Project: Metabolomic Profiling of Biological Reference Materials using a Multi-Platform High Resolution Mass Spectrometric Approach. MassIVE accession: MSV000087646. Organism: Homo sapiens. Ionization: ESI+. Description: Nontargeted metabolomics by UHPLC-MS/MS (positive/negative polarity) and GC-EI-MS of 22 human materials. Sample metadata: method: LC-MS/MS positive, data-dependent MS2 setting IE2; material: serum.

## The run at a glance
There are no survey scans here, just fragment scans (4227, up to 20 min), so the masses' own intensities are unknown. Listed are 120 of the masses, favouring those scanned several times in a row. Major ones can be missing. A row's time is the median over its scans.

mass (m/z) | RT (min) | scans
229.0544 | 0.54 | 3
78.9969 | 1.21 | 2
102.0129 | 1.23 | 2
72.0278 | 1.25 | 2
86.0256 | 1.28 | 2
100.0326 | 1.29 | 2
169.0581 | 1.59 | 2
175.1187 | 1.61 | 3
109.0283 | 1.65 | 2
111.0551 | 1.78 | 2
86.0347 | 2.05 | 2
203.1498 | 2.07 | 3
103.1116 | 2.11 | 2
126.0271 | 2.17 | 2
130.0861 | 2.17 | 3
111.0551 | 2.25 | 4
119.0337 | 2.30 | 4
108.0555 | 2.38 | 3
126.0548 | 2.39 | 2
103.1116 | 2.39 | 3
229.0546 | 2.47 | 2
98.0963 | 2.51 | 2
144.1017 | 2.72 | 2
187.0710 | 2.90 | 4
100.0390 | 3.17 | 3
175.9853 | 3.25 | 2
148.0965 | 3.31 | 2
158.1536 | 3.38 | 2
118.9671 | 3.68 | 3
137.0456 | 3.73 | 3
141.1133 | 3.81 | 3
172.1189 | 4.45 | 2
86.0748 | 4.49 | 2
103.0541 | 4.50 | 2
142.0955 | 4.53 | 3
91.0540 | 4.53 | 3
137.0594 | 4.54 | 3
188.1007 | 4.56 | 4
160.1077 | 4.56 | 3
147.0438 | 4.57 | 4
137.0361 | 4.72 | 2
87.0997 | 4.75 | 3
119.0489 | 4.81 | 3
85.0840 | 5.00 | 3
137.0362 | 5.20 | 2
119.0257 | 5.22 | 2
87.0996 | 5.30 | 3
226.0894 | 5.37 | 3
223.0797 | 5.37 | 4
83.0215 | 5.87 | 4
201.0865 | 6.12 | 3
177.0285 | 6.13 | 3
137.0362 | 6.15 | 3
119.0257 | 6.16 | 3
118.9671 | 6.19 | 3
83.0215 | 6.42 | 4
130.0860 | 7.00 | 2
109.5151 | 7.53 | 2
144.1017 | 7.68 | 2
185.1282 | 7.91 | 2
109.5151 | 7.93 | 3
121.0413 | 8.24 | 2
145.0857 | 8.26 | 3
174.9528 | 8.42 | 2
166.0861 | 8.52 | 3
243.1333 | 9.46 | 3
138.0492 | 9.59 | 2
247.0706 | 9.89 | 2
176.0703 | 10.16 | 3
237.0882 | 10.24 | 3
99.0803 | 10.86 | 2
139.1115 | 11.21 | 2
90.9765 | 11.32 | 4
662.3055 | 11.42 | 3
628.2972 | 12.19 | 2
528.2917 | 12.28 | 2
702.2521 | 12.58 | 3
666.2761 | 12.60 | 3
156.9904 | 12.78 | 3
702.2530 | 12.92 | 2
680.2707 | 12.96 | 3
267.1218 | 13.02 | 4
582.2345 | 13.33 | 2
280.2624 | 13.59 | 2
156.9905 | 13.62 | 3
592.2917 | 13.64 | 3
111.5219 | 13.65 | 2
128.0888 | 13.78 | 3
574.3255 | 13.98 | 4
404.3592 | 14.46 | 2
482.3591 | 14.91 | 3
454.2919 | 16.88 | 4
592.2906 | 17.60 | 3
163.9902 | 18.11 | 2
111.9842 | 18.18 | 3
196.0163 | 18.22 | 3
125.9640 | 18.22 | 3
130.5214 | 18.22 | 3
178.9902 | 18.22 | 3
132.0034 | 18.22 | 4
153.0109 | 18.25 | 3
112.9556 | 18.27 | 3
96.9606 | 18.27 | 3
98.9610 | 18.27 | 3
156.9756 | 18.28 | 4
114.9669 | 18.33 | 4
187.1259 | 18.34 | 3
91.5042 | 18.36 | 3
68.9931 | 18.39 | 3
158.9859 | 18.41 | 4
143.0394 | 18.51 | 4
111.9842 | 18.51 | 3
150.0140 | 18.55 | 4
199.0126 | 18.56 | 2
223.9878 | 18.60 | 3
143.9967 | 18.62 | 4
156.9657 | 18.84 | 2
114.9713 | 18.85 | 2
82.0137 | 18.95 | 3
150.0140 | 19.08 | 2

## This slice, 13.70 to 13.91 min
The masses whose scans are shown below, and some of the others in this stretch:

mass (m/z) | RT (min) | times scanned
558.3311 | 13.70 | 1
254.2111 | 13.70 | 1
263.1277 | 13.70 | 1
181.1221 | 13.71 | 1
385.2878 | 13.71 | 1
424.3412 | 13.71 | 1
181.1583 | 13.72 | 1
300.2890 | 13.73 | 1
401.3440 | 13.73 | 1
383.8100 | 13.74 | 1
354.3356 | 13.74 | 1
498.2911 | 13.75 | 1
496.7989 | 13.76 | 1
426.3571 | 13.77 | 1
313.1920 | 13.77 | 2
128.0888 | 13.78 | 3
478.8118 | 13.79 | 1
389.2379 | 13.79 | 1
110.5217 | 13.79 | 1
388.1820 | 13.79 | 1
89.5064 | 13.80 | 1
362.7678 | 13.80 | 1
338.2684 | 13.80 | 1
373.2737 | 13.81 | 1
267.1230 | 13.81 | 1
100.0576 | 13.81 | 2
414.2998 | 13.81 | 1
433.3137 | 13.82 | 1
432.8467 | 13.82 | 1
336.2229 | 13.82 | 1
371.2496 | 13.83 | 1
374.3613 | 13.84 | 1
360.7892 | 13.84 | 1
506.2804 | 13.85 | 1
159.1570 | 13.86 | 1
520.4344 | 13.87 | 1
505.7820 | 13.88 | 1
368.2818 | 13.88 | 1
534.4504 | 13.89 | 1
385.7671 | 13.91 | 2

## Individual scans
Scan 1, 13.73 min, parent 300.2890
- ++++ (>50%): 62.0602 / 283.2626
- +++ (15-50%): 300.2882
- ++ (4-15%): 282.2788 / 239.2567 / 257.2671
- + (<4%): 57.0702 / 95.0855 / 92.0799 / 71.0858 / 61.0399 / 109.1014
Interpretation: [M+H]+ of Palmitoylethanolamide (C18H37NO2); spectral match. CCCCCCCCCCCCCCCC(=O)NCCO Branching and double-bond position are not determined by this spectrum.
Fragment ions: 57.0702 = C4H9+; 62.0602 = C2H8NO+; 71.0858 = C5H11+; 95.0855 = C7H11+; 109.1014 = C8H13+; 282.2788 = C18H36NO+ (loss of H2O); 283.2626 = C18H35O2+ (loss of NH3); 300.2882 = precursor

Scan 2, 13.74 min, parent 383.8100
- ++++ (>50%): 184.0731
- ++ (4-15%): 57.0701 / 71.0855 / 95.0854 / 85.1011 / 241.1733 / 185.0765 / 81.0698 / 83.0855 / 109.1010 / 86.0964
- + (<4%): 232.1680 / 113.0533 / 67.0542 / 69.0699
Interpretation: Small ions: 95.0854 C7H11+, 85.1011 C6H13+, 81.0698 C6H9+, 71.0855 C5H11+, 57.0701 C4H9+. No formula scored well. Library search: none.

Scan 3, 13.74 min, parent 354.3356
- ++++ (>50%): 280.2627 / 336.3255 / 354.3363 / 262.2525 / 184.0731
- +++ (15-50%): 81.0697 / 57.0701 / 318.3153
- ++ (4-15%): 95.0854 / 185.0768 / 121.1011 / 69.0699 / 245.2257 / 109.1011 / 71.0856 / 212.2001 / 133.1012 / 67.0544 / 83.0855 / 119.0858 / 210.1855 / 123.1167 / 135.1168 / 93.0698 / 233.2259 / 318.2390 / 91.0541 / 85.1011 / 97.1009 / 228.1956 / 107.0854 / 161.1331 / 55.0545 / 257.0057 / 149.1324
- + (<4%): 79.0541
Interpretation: Formula C22H43NO2 ([M+H]+), rings plus double bonds: 2. No structure assigned.
Fragment ions: 55.0545 = C4H7+; 57.0701 = C4H9+; 67.0544 = C5H7+; 69.0699 = C5H9+; 71.0856 = C5H11+; 81.0697 = C6H9+; 83.0855 = C6H11+; 85.1011 = C6H13+; 91.0541 = C7H7+; 93.0698 = C7H9+; 95.0854 = C7H11+; 97.1009 = C7H13+; 107.0854 = C8H11+; 109.1011 = C8H13+; 119.0858 = C9H11+; 121.1011 = C9H13+; 123.1167 = C9H15+; 133.1012 = C10H13+; 135.1168 = C10H15+; 149.1324 = C11H17+; 161.1331 = C12H17+; 210.1855 = C13H24NO+ (loss of C9H20O); 212.2001 = C13H26NO+ (loss of C9H18O); 228.1956 = C13H26NO2+ (loss of C9H18); 280.2627 = C18H34NO+ (loss of C4H10O); 318.3153 = C22H40N+ (loss of 2 H2O); 336.3255 = C22H42NO+ (loss of H2O); 354.3363 = precursor

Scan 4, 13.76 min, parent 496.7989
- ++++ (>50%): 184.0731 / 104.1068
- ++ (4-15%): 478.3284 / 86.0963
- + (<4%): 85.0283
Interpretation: Small ions: 104.1068 C5H14NO+, 86.0963 C5H12N+. Possible markers: 104.1068 (choline). No formula scored well. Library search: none.

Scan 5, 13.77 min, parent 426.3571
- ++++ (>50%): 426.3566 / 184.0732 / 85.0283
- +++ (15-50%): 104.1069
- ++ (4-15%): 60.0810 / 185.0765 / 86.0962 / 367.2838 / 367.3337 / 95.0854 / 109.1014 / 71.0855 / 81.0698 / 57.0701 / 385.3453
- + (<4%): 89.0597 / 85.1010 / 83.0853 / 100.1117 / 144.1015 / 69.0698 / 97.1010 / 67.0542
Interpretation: Fragments are those of a acylcarnitine. Mass fits CAR 18:1, C25H47NO4, as [M+H]+.
Fragment ions: 57.0701 = C4H9+; 60.0810 = C3H10N+; 71.0855 = C5H11+; 81.0698 = C6H9+; 85.0283 = C4H5O2+; 85.1010 = C6H13+; 86.0962 = C5H12N+; 95.0854 = C7H11+; 104.1069 = C5H14NO+; 109.1014 = C8H13+; 367.2838 = C22H39O4+ (loss of C3H9N); 426.3566 = precursor

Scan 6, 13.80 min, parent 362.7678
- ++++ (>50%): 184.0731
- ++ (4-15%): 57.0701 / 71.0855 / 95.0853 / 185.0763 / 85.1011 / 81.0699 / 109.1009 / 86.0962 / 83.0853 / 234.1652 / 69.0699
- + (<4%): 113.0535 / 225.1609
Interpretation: Small ions: 95.0853 C7H11+, 85.1011 C6H13+, 81.0699 C6H9+, 71.0855 C5H11+, 57.0701 C4H9+. No formula scored well. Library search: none.

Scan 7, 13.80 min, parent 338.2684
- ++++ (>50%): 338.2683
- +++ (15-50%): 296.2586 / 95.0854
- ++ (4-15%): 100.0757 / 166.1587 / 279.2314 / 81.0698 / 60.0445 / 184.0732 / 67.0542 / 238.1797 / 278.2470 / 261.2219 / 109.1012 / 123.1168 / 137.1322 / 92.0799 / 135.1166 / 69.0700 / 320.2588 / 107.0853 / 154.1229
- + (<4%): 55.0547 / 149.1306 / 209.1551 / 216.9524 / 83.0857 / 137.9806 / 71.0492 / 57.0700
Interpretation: Formula only (level 4): C20H35NO3, [M+H]+.
Fragment ions: 55.0547 = C4H7+; 57.0700 = C4H9+; 60.0445 = C2H6NO+; 67.0542 = C5H7+; 69.0700 = C5H9+; 71.0492 = C4H7O+; 81.0698 = C6H9+; 83.0857 = C6H11+; 95.0854 = C7H11+; 100.0757 = C5H10NO+; 107.0853 = C8H11+; 109.1012 = C8H13+; 123.1168 = C9H15+; 135.1166 = C10H15+; 137.1322 = C10H17+; 154.1229 = C9H16NO+ (loss of C11H20O2); 166.1587 = C11H20N+ (loss of C9H16O3); 238.1797 = C14H24NO2+ (loss of C6H12O); 261.2219 = C18H29O+ (loss of C2H7NO2); 278.2470 = C18H32NO+ (loss of C2H4O2); 279.2314 = C18H31O2+ (loss of C2H5NO); 296.2586 = C18H34NO2+ (loss of C2H2O); 320.2588 = C20H34NO2+ (loss of H2O); 338.2683 = precursor

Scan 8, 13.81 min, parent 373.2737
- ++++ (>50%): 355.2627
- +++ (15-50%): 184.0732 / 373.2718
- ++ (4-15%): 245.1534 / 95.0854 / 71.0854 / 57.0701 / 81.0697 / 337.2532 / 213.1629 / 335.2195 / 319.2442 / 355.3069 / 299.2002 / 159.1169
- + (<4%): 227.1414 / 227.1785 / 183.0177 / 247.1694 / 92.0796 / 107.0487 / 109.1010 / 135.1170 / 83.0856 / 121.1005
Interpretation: Losses from the precursor: H2O to 355.2627. Small ions: 95.0854 C7H11+, 81.0697 C6H9+, 71.0854 C5H11+, 57.0701 C4H9+. No formula scored well. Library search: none.

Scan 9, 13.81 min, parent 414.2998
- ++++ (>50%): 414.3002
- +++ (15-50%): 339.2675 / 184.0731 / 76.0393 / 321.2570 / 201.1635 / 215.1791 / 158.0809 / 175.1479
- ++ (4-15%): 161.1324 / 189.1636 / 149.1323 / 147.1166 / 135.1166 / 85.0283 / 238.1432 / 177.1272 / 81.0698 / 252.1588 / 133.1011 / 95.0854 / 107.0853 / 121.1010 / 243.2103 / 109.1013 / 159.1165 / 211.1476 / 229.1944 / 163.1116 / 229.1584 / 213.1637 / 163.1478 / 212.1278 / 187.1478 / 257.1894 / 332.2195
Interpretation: Formula only (level 4): ion C26H40NO3+; adduct uncertain.
Fragment ions: 76.0393 = C2H6NO2+; 81.0698 = C6H9+; 85.0283 = C4H5O2+; 95.0854 = C7H11+; 107.0853 = C8H11+; 109.1013 = C8H13+; 121.1010 = C9H13+; 133.1011 = C10H13+; 135.1166 = C10H15+; 147.1166 = C11H15+; 149.1323 = C11H17+; 158.0809 = C7H12NO3+; 159.1165 = C12H15+; 161.1324 = C12H17+; 163.1116 = C11H15O+; 163.1478 = C12H19+; 175.1479 = C13H19+; 177.1272 = C12H17O+; 187.1478 = C14H19+; 189.1636 = C14H21+; 201.1635 = C15H21+; 211.1476 = C16H19+; 212.1278 = C11H18NO3+; 213.1637 = C16H21+; 215.1791 = C16H23+ (loss of C10H17NO3); 229.1584 = C16H21O+ (loss of C10H19NO2); 229.1944 = C17H25+ (loss of C9H15NO3); 238.1432 = C13H20NO3+ (loss of C13H20); 243.2103 = C18H27+ (loss of C8H13NO3); 252.1588 = C14H22NO3+ (loss of C12H18); 257.1894 = C18H25O+ (loss of C8H15NO2); 321.2570 = C24H33+ (loss of C2H7NO3); 339.2675 = C24H35O+ (loss of C2H5NO2); 414.3002 = precursor

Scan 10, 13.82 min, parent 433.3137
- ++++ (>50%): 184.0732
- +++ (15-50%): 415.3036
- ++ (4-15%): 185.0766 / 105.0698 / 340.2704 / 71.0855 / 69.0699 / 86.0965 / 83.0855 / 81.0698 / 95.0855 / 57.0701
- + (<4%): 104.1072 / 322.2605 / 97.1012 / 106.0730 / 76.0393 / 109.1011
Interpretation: Losses from the precursor: H2O to 415.3036. Small ions: 105.0698 C8H9+, 95.0855 C7H11+, 86.0965 C5H12N+, 83.0855 C6H11+, 81.0698 C6H9+, 71.0855 C5H11+, 69.0699 C5H9+. No formula scored well. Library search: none.

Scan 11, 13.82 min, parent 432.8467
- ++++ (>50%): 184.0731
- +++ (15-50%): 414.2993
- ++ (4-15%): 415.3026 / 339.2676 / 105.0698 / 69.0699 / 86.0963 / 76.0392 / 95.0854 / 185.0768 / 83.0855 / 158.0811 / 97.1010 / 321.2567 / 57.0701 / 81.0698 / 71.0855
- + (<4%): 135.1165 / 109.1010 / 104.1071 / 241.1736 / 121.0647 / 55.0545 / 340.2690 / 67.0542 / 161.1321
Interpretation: Small ions: 158.0811 C7H12NO3+, 105.0698 C8H9+, 97.1010 C7H13+, 95.0854 C7H11+, 86.0963 C5H12N+, 83.0855 C6H11+, 76.0392 C2H6NO2+, 69.0699 C5H9+. No formula scored well. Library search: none.

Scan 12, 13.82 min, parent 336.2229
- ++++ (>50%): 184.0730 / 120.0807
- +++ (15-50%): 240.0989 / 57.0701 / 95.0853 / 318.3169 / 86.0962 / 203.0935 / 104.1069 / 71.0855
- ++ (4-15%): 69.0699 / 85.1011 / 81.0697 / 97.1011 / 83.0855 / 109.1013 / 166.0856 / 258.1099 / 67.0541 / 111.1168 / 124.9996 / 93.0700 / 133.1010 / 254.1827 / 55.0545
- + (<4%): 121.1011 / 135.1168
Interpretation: Small ions: 120.0807 C8H10N+, 111.1168 C8H15+, 109.1013 C8H13+, 104.1069 C5H14NO+, 97.1011 C7H13+, 95.0853 C7H11+, 93.0700 C7H9+, 86.0962 C5H12N+, 85.1011 C6H13+, 83.0855 C6H11+, 81.0697 C6H9+, 71.0855 C5H11+, 69.0699 C5H9+, 67.0541 C5H7+, 57.0701 C4H9+. Possible markers: 120.0807 (phenylalanine immonium), 104.1069 (choline). No formula scored well. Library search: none.

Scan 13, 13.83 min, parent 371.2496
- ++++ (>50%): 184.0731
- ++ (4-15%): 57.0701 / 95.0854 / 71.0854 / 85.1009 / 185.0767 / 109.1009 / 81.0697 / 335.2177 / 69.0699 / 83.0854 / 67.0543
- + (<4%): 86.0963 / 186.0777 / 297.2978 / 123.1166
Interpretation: Small ions: 109.1009 C8H13+, 95.0854 C7H11+, 85.1009 C6H13+, 81.0697 C6H9+, 71.0854 C5H11+, 57.0701 C4H9+. No formula scored well. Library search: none.

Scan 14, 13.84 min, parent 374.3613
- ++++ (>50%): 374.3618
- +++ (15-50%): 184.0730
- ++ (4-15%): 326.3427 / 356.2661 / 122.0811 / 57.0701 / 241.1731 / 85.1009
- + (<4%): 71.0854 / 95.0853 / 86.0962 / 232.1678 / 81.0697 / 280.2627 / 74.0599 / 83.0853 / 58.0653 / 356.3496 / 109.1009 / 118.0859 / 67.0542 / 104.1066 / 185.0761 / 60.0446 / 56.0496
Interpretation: Small ions: 122.0811 C4H12NO3+, 95.0853 C7H11+, 86.0962 C5H12N+, 85.1009 C6H13+, 83.0853 C6H11+, 81.0697 C6H9+, 74.0599 C3H8NO+, 71.0854 C5H11+, 57.0701 C4H9+. No formula scored well. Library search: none.

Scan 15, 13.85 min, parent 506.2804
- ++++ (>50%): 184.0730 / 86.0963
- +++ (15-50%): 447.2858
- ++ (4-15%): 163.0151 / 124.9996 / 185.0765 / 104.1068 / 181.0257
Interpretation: Small ions: 104.1068 C5H14NO+, 86.0963 C5H12N+. No formula scored well. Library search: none.

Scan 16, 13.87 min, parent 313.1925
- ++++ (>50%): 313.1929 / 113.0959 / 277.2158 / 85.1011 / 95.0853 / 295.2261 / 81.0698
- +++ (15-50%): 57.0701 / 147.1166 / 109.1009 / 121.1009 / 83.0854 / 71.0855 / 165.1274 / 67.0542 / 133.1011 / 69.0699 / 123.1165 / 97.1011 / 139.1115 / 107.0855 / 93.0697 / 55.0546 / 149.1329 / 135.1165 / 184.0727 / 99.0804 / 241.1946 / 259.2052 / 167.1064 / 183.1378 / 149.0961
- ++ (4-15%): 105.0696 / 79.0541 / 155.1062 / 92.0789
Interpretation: Losses from the precursor: HCl to 277.2158. Small ions: 165.1274 C11H17O+, 155.1062 C9H15O2+, 149.0961 C10H13O+, 147.1166 C11H15+, 139.1115 C9H15O+, 135.1165 C10H15+, 133.1011 C10H13+, 123.1165 C9H15+, 121.1009 C9H13+, 113.0959 C7H13O+, 109.1009 C8H13+, 107.0855 C8H11+, 105.0696 C8H9+, 99.0804 C6H11O+, 97.1011 C7H13+, 95.0853 C7H11+, 93.0697 C7H9+, 85.1011 C6H13+, 83.0854 C6H11+, 81.0698 C6H9+, 79.0541 C6H7+, 71.0855 C5H11+, 69.0699 C5H9+, 67.0542 C5H7+, 57.0701 C4H9+, 55.0546 C4H7+. No formula scored well. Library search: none.

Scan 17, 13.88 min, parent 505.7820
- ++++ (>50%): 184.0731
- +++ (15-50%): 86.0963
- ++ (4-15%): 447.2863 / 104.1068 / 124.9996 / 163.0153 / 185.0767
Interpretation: Small ions: 104.1068 C5H14NO+, 86.0963 C5H12N+. No formula scored well. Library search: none.

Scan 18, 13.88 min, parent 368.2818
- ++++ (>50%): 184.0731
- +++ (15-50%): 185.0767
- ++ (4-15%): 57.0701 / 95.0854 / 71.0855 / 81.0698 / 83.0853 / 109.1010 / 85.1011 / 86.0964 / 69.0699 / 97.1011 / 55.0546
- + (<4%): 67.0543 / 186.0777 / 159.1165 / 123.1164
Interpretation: Small ions: 109.1010 C8H13+, 95.0854 C7H11+, 86.0964 C5H12N+, 85.1011 C6H13+, 83.0853 C6H11+, 81.0698 C6H9+, 71.0855 C5H11+, 69.0699 C5H9+, 57.0701 C4H9+. No formula scored well. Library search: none.

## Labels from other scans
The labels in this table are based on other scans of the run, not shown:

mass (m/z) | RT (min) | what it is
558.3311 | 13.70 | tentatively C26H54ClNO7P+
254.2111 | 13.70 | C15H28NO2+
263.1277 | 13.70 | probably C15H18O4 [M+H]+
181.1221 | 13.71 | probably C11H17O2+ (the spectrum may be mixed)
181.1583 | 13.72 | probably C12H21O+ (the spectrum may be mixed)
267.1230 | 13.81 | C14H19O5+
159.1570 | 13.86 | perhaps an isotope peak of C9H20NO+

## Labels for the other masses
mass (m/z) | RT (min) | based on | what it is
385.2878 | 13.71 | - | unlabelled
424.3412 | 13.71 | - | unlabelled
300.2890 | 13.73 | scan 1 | putatively Palmitoylethanolamide or an isomer, C18H37NO2 [M+H]+
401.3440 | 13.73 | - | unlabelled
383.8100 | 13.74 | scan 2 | unlabelled
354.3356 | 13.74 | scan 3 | probably C22H43NO2 [M+H]+
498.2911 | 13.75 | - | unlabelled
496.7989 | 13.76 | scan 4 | unlabelled
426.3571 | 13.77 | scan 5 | CAR 18:1, C25H47NO4 [M+H]+
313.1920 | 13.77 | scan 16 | unlabelled
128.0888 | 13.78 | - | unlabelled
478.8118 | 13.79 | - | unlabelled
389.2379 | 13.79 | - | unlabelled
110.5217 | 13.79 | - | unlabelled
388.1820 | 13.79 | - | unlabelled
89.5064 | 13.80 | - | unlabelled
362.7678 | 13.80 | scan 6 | unlabelled
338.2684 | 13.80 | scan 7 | probably C20H35NO3 [M+H]+
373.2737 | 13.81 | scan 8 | unlabelled
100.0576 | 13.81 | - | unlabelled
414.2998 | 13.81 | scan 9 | C26H40NO3+
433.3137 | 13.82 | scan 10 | unlabelled
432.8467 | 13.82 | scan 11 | unlabelled
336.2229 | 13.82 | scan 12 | unlabelled
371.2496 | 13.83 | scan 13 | unlabelled
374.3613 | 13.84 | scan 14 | unlabelled
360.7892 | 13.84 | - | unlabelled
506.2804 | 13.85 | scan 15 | unlabelled
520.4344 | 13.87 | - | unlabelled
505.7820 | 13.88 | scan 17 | unlabelled
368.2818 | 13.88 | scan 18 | unlabelled
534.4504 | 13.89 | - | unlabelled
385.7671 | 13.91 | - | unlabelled